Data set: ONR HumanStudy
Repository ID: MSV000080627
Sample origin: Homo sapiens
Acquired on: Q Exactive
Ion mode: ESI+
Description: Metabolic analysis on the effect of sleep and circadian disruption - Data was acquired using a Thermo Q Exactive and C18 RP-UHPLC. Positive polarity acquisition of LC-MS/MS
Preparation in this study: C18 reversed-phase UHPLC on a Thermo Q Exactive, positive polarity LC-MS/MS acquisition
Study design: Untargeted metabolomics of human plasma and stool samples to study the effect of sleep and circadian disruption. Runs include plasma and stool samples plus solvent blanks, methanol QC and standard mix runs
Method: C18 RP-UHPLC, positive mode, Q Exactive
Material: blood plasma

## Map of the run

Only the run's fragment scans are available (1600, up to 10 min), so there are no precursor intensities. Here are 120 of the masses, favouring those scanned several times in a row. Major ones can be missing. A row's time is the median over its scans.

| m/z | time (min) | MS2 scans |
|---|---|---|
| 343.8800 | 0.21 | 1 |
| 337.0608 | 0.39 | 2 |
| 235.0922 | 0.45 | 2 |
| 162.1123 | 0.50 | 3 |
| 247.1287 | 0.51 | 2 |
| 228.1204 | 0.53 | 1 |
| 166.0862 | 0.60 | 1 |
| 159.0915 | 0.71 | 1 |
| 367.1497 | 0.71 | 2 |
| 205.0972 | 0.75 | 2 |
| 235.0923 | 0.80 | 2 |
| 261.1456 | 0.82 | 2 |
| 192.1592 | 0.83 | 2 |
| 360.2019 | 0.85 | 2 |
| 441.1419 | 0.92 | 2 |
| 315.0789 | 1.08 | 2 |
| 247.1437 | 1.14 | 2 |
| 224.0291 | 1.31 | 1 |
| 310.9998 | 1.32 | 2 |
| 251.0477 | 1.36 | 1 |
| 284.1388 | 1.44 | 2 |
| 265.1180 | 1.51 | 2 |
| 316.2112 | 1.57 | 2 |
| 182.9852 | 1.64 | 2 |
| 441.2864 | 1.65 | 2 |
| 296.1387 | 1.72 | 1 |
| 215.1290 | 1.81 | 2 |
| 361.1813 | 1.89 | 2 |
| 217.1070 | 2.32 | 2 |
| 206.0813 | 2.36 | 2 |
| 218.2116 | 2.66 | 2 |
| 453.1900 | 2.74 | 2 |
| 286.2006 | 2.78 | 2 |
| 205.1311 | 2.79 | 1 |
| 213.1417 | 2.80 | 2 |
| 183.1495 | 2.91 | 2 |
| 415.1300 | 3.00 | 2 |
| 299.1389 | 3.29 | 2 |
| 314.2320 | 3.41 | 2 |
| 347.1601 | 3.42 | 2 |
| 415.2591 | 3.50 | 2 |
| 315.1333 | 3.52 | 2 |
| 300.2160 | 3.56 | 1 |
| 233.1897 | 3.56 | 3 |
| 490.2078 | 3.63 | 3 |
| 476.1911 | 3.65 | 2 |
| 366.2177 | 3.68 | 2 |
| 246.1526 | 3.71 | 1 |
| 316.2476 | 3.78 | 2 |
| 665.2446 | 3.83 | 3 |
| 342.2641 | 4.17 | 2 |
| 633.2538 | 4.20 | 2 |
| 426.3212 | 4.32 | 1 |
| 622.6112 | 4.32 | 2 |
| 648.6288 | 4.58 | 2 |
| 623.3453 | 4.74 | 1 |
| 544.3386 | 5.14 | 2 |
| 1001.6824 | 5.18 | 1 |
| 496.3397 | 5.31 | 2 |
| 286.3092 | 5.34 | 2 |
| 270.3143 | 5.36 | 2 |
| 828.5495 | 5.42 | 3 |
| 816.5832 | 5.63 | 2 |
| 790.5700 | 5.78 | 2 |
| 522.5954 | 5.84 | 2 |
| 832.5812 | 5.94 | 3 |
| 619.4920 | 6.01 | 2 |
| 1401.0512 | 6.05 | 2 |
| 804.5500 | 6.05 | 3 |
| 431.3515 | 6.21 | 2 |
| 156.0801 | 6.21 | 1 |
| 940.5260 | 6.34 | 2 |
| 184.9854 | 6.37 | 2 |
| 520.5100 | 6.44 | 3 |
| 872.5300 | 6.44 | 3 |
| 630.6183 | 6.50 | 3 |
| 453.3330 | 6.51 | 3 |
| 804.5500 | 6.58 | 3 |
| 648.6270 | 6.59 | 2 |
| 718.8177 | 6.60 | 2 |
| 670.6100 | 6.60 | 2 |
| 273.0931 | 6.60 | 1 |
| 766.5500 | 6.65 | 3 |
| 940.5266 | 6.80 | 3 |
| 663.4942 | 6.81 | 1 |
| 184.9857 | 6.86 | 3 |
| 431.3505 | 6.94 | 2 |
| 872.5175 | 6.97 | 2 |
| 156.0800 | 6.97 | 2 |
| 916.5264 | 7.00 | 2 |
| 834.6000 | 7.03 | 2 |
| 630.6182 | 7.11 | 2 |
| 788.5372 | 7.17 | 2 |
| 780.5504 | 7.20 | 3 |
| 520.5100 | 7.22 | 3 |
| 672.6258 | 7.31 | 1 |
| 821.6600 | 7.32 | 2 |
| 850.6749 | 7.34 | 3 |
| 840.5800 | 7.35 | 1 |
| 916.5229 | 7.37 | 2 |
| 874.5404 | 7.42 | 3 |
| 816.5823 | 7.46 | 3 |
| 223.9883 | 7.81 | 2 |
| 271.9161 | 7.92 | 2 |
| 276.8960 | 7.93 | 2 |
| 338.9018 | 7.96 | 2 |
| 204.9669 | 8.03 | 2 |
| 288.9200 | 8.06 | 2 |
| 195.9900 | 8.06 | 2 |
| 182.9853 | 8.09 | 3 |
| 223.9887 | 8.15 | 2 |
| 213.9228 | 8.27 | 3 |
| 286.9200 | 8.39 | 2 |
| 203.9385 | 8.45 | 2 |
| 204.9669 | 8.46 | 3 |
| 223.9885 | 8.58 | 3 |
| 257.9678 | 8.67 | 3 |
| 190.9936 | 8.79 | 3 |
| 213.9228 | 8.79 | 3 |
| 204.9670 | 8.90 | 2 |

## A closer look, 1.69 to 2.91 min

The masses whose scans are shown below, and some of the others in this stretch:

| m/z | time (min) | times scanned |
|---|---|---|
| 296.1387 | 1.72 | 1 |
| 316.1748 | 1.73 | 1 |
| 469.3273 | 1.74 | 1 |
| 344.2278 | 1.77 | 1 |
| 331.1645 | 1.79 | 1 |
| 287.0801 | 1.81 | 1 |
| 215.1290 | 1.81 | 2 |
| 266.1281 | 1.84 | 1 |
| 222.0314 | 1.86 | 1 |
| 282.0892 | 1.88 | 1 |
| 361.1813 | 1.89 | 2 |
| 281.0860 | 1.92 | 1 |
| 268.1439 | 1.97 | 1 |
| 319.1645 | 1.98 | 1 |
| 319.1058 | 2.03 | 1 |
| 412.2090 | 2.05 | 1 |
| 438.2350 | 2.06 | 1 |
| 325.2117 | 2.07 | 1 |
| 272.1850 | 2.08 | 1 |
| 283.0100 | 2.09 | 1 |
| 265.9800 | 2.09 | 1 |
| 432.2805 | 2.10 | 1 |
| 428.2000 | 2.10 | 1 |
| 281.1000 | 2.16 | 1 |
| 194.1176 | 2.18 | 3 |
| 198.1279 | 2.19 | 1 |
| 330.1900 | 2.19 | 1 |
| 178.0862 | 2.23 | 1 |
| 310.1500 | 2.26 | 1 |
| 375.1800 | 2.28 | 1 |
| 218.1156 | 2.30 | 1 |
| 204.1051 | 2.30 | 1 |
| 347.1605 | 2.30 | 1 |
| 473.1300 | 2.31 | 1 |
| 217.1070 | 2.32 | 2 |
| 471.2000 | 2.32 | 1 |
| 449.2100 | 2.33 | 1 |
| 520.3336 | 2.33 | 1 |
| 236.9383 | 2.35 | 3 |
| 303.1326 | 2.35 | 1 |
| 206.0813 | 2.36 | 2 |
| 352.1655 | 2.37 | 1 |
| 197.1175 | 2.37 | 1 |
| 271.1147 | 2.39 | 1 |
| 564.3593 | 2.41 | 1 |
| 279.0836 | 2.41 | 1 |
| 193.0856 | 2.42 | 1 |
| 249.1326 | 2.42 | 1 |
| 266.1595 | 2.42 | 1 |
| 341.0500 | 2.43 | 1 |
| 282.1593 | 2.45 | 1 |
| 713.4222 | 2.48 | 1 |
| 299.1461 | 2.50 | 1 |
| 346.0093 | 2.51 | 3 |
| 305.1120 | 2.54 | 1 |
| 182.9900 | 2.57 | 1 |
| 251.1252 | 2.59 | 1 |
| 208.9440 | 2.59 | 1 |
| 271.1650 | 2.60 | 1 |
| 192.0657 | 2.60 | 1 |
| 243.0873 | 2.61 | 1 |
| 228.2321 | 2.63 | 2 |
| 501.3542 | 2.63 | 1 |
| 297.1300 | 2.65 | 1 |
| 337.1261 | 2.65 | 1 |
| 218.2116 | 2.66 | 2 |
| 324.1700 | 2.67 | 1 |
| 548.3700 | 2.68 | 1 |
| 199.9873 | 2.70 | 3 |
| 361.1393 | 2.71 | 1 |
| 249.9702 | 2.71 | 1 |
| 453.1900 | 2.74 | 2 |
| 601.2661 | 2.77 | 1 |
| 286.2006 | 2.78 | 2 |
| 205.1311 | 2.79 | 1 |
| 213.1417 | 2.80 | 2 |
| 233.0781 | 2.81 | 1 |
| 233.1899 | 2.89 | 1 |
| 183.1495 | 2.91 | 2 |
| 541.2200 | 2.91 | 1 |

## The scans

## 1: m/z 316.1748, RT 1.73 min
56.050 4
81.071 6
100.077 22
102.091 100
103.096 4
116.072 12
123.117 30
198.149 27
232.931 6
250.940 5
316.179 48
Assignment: C15H26NO6+; most likely C15H25NO6 as [M+H]+. No structure assigned. (p = 0.94).
Ranked candidates for C15H25NO6 [M+H]+:
- CC1(C)CC(OC(=O)CCC(=O)O)CC(C)(C)N1CC(=O)O (in silico) 0.17
- C=CC(=O)OCCOC(=O)OC1CC(C)(C)N(O)C(C)(C)C1 0.05
- something else 0.78
Fragment ions:
- 198.149: C11H20NO2+
- 123.117: C9H15+
- 102.091: C5H12NO+
- 100.077: C5H10NO+
- 81.071: C6H9+
- 56.050: C3H6N+

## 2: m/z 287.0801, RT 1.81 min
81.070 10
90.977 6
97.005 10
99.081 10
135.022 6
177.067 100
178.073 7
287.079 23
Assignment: Likely CCC1(COP(C)(=O)OC)COP(C)(=O)OC1 (C9H20O6P2, [M+H]+). (p = 0.77). Class: Organooxygen compounds.
Ranked candidates for C9H20O6P2 [M+H]+:
- CCC1(COP(C)(=O)OC)COP(C)(=O)OC1 0.77
- something else 0.23
Fragment ions:
- 287.079: C9H21O6P2+ (precursor)
- 177.067: C7H14O3P+ (*CC1(CC)COP(C)(=O)OC1)
- 99.081: C6H11O+
- 97.005: CH6O3P+
- 81.070: C6H9+

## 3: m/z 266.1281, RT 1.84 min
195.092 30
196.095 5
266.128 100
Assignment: C16H16N3O+; most likely C16H15N3O as [M+H]+. No structure assigned. (p = 0.86).
Fragment ions:
- 266.128: C16H16N3O+ (precursor)
- 195.092: C13H11N2+

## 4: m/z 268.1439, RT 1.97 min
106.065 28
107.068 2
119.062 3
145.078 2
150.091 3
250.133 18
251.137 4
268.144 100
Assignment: C16H18N3O+; most likely C16H17N3O as [M+H]+. No structure assigned. (p = 0.96).
Fragment ions:
- 268.144: C16H18N3O+ (precursor)
- 250.133: C16H16N3+
- 150.091: C9H12NO+
- 106.065: C7H8N+

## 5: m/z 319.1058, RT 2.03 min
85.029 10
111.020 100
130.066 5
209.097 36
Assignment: Small ions: 85.029 C4H5O2+. Candidate ion formulas, none certain: C12H20N2O6P+ 0.11.

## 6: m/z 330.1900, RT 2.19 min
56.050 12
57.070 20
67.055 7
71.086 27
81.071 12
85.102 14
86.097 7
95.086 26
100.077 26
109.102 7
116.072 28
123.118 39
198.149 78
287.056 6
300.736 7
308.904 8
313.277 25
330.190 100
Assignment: Neutral losses: C5H8O4 to 198.149. Small ions: 109.102 C8H13+, 100.077 C5H10NO+, 95.086 C7H11+, 86.097 C5H12N+, 85.102 C6H13+, 81.071 C6H9+, 71.086 C5H11+, 67.055 C5H7+, 57.070 C4H9+, 56.050 C3H6N+.

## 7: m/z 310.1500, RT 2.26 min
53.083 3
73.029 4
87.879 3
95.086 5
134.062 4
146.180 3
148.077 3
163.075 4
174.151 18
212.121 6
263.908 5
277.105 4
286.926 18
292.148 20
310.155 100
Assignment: Small ions: 95.086 C7H11+, 73.029 C3H5O2+.

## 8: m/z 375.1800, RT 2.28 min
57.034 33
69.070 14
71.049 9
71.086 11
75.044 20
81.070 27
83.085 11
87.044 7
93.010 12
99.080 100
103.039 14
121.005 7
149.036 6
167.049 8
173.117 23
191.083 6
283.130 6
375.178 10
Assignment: Small ions: 103.039 C4H7O3+, 87.044 C4H7O2+, 83.085 C6H11+, 81.070 C6H9+, 75.044 C3H7O2+, 71.086 C5H11+, 71.049 C4H7O+, 69.070 C5H9+, 57.034 C3H5O+.

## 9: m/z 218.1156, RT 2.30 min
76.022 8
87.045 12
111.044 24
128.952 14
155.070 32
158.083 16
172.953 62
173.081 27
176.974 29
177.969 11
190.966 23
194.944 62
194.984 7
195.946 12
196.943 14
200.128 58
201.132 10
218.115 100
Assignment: Best ion formula, uncertain: C11H17NNaO2+. This ion alone may not settle the call. Much of the strong signal is not assigned to this ion.

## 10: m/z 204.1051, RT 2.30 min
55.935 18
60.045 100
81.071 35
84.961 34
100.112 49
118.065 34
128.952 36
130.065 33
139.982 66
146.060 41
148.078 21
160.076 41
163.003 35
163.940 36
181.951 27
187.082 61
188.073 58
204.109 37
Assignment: Ion formula C9H18NO2S+; adduct and structure open. This scan alone may not settle the call.

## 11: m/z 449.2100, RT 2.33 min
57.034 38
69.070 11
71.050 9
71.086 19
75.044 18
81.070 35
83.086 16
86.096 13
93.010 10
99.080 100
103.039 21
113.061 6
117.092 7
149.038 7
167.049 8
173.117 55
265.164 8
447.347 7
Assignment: Small ions: 103.039 C4H7O3+, 86.096 C5H12N+, 83.086 C6H11+, 81.070 C6H9+, 75.044 C3H7O2+, 71.086 C5H11+, 71.050 C4H7O+, 69.070 C5H9+, 57.034 C3H5O+.

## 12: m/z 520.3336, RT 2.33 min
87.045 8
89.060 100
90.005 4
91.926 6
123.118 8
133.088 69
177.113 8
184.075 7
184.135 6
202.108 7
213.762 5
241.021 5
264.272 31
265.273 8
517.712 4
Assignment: Ion formula C22H50NO12+; adduct and structure open. (p = 0.98). Class: Organooxygen compounds.
Fragment ions:
- 202.108: C9H16NO4+
- 184.075: C12H10NO+
- 89.060: C4H9O2+
- 87.045: C4H7O2+

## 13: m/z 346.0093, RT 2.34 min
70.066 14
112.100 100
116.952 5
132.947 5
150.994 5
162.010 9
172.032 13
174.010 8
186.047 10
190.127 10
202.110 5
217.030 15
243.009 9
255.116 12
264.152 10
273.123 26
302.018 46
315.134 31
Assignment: Likely iron adduct ion: FeC10H14N2O8+. This scan alone may not settle the call. (p = 0.65)

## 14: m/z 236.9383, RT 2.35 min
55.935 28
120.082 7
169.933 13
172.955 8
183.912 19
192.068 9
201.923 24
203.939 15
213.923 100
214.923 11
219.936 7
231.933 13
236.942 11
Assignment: Likely inorganic or metal-containing ion. (p = 0.80)

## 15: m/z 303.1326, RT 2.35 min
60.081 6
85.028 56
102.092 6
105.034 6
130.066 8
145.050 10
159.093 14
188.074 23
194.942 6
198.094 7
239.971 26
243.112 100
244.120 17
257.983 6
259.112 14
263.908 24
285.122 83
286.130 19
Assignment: Neutral losses: H2O to 285.122, C2H4O2 to 243.112. Candidate ion formulas, none certain: C16H19N2O4+ 0.87. Top candidate: [M+H]+ of C16H18N2O4. Assuming C16H19N2O4+: peaks explained: 285.122 C16H17N2O3+, 243.112 C14H15N2O2+, 145.050 C6H9O4+, 105.034 C7H5O+, 102.092 C5H12NO+, 85.028 C4H5O2+, 60.081 C3H10N+.

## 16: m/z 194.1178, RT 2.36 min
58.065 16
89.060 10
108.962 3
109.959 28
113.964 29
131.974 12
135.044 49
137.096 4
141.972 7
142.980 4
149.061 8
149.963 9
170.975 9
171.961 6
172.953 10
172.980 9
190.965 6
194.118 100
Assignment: Best ion formula, uncertain: C11H16NO2+.

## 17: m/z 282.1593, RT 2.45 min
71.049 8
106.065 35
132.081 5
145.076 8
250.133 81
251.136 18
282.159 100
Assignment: Ion formula C17H20N3O+; adduct and structure open. (p = 0.99).
Fragment ions:
- 282.159: C17H20N3O+ (precursor)
- 250.133: C16H16N3+
- 145.076: C9H9N2+
- 132.081: C9H10N+
- 106.065: C7H8N+
- 71.049: C4H7O+

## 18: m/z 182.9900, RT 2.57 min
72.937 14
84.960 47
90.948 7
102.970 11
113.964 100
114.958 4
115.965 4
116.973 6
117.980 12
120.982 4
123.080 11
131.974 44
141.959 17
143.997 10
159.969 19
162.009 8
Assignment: Likely inorganic or metal-containing ion. (p = 0.80)

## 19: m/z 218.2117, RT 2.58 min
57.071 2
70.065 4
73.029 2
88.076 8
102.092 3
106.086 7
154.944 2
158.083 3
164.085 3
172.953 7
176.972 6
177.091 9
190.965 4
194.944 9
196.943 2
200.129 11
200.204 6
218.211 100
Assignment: Best ion formula, uncertain: C12H28NO2+. This scan alone may not settle the call.

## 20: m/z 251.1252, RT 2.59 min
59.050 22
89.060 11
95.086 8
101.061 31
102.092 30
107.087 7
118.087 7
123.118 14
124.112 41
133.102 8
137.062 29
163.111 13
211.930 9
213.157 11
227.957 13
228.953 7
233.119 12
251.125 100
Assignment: Small ions: 123.118 C9H15+, 118.087 C5H12NO2+, 95.086 C7H11+, 89.060 C4H9O2+, 59.050 C3H7O+. Commonly read as 89.060 (polyethylene glycol unit), though other structures fit.

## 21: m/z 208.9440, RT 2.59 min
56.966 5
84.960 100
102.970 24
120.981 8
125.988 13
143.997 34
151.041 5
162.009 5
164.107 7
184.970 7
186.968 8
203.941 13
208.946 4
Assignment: Likely inorganic or metal-containing ion. (p = 0.80)

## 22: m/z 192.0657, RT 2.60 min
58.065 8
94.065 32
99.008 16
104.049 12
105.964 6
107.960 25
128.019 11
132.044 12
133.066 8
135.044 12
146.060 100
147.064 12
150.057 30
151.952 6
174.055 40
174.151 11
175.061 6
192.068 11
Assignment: C10H10NO3+; most likely C10H9NO3 as [M+H]+. No structure assigned. (p = 0.83).
Fragment ions:
- 174.055: C10H8NO2+
- 146.060: C9H8NO+
- 135.044: C8H7O2+
- 132.044: C8H6NO+
- 104.049: C7H6N+
- 99.008: C4H3O3+
- 94.065: C6H8N+

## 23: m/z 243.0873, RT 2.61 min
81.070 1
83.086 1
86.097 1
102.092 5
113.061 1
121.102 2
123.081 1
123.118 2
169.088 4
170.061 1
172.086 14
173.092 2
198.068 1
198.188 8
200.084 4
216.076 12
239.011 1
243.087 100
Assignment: C12H10N4O2, seen as [M+H]+; assigned to lumichrome, Cc1cc2nc3[nH]c(=O)[nH]c(=O)c3nc2cc1C.

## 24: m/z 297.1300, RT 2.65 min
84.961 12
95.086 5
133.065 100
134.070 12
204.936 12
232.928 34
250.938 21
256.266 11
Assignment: Best ion formula, uncertain: C13H22NaO6+. This ion alone may not settle the call.

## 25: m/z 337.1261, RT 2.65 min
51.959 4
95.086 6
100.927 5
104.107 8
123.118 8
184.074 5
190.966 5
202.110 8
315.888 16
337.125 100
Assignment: Small ions: 123.118 C9H15+, 104.107 C5H14NO+, 95.086 C7H11+. Commonly read as 104.107 (choline), though other structures fit.

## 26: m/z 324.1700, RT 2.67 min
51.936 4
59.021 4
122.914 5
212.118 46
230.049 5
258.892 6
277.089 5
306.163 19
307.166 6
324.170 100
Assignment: Best ion formula, uncertain: C19H22N3O2+. This scan alone may not settle the call.

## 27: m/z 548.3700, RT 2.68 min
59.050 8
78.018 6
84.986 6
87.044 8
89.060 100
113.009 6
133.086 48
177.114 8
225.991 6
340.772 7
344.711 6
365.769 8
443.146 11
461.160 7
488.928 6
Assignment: Candidate ion formulas, none certain: C28H55NO7P+ 0.52. Top candidate: [M+H]+ of C28H54NO7P. Assuming C28H55NO7P+: assigned ions: 87.044 C4H7O2+, 78.018 CH4NO3+, 59.050 C3H7O+.

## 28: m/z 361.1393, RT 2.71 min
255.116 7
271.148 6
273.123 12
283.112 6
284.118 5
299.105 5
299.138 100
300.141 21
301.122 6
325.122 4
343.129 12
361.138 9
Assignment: C18H21N2O6+; most likely C18H20N2O6 as [M+H]+. No structure assigned. This scan alone may not settle the call. (p = 0.71).
Fragment ions:
- 361.138: C18H21N2O6+ (precursor)
- 343.129: C18H19N2O5+
- 299.138: C17H19N2O3+
- 273.123: C15H17N2O3+

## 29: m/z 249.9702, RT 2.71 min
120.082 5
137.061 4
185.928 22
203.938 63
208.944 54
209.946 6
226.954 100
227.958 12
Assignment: Likely inorganic or metal-containing ion. (p = 0.80)

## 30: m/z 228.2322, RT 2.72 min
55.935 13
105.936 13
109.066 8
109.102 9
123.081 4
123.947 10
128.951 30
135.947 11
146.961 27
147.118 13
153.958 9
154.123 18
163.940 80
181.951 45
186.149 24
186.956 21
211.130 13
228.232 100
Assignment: Likely inorganic or metal-containing ion. (p = 0.80)

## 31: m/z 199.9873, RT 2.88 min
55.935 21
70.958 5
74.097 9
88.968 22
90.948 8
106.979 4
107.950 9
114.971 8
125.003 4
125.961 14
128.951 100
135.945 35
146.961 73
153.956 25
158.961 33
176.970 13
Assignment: Likely inorganic or metal-containing ion. (p = 0.80)

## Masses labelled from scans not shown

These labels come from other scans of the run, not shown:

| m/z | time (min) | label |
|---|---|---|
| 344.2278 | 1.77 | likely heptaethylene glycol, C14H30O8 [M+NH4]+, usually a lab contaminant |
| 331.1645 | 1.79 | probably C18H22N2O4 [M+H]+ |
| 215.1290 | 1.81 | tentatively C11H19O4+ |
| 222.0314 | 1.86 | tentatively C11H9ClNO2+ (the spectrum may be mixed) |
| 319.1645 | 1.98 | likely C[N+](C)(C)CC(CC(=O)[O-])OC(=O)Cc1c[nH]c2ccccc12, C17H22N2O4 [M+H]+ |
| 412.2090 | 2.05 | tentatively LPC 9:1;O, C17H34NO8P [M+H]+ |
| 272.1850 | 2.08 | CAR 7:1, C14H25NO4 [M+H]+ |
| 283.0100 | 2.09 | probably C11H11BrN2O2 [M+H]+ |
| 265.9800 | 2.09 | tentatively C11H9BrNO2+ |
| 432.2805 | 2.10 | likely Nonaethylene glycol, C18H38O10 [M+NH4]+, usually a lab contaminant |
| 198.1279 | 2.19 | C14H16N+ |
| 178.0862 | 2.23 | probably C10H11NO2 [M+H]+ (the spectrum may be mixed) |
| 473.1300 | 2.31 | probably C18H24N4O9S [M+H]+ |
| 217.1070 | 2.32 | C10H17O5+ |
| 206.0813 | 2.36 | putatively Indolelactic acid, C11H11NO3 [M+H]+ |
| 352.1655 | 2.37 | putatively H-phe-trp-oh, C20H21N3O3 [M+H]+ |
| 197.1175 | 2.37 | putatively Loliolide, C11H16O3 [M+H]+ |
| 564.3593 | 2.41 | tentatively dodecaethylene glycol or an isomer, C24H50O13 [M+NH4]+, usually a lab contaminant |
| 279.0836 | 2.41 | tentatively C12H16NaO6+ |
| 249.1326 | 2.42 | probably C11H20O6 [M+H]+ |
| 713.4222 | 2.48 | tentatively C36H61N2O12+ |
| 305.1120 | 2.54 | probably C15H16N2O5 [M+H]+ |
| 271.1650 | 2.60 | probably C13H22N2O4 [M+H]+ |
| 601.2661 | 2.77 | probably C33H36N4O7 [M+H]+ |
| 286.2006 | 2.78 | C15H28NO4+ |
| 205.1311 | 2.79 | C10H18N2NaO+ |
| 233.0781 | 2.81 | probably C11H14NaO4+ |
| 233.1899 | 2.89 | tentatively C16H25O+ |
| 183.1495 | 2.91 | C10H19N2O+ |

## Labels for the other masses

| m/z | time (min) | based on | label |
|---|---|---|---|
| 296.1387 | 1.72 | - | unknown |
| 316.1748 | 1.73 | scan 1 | probably C15H25NO6 [M+H]+ |
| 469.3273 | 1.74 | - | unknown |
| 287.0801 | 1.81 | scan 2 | likely CCC1(COP(C)(=O)OC)COP(C)(=O)OC1, C9H20O6P2 [M+H]+, usually a lab contaminant |
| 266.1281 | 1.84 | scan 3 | probably C16H15N3O [M+H]+ |
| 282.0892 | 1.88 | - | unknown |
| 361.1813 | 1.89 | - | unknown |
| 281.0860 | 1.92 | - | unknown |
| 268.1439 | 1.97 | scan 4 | probably C16H17N3O [M+H]+ |
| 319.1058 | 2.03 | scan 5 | unknown |
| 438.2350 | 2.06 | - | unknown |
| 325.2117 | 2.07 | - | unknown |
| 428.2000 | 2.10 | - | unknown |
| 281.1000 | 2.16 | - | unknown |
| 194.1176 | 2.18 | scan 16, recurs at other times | tentatively C11H16NO2+ (perhaps background, or a peak's tail) |
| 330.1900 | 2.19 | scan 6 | unknown |
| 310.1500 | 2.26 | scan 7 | unknown |
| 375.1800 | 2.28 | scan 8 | unknown |
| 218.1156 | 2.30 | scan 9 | tentatively C11H17NNaO2+ (the spectrum may be mixed) |
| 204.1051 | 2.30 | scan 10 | probably C9H18NO2S+ |
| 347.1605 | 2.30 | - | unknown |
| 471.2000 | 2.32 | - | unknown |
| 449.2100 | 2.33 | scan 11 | unknown |
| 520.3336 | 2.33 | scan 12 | C22H50NO12+ |
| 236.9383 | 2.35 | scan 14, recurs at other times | probably an inorganic or metal-containing ion (perhaps background, or a peak's tail) |
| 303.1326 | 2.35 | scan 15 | unknown |
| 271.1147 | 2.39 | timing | probably [M+Na]+ of the molecule that gives 249.1326 (C11H20O6) |
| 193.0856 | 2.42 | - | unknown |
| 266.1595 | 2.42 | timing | probably [M+NH4]+ of the molecule that gives 249.1326 (C11H20O6) |
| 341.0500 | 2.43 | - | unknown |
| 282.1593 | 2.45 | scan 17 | C17H20N3O+ |
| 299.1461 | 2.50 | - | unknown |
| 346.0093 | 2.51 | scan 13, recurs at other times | probably an iron adduct ion (perhaps background, or a peak's tail) |
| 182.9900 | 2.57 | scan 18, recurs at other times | probably an inorganic or metal-containing ion (perhaps background, or a peak's tail) |
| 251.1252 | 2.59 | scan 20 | unknown |
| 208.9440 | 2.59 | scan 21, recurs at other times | probably an inorganic or metal-containing ion (perhaps background, or a peak's tail) |
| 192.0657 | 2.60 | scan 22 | probably C10H9NO3 [M+H]+ |
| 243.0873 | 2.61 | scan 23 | likely lumichrome, C12H10N4O2 [M+H]+ |
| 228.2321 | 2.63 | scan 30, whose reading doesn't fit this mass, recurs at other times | unknown (perhaps background, or a peak's tail) |
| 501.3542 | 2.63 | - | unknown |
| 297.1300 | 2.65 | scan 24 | tentatively C13H22NaO6+ |
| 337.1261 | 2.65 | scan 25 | unknown |
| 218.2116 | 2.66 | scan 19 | tentatively C12H28NO2+ |
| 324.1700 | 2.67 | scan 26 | tentatively C19H22N3O2+ |
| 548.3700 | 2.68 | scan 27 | unknown |
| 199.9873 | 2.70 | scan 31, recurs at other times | probably an inorganic or metal-containing ion (perhaps background, or a peak's tail) |
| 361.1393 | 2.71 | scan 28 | probably C18H20N2O6 [M+H]+ |
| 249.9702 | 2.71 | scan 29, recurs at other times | probably an inorganic or metal-containing ion (perhaps background, or a peak's tail) |
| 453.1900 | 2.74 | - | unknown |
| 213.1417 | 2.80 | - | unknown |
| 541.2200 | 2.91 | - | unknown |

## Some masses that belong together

- At 2.42 min, 3 masses probably come from one molecule, C11H20O6: 249.1326 [M+H]+, 271.1147 [M+Na]+ and 266.1595 [M+NH4]+.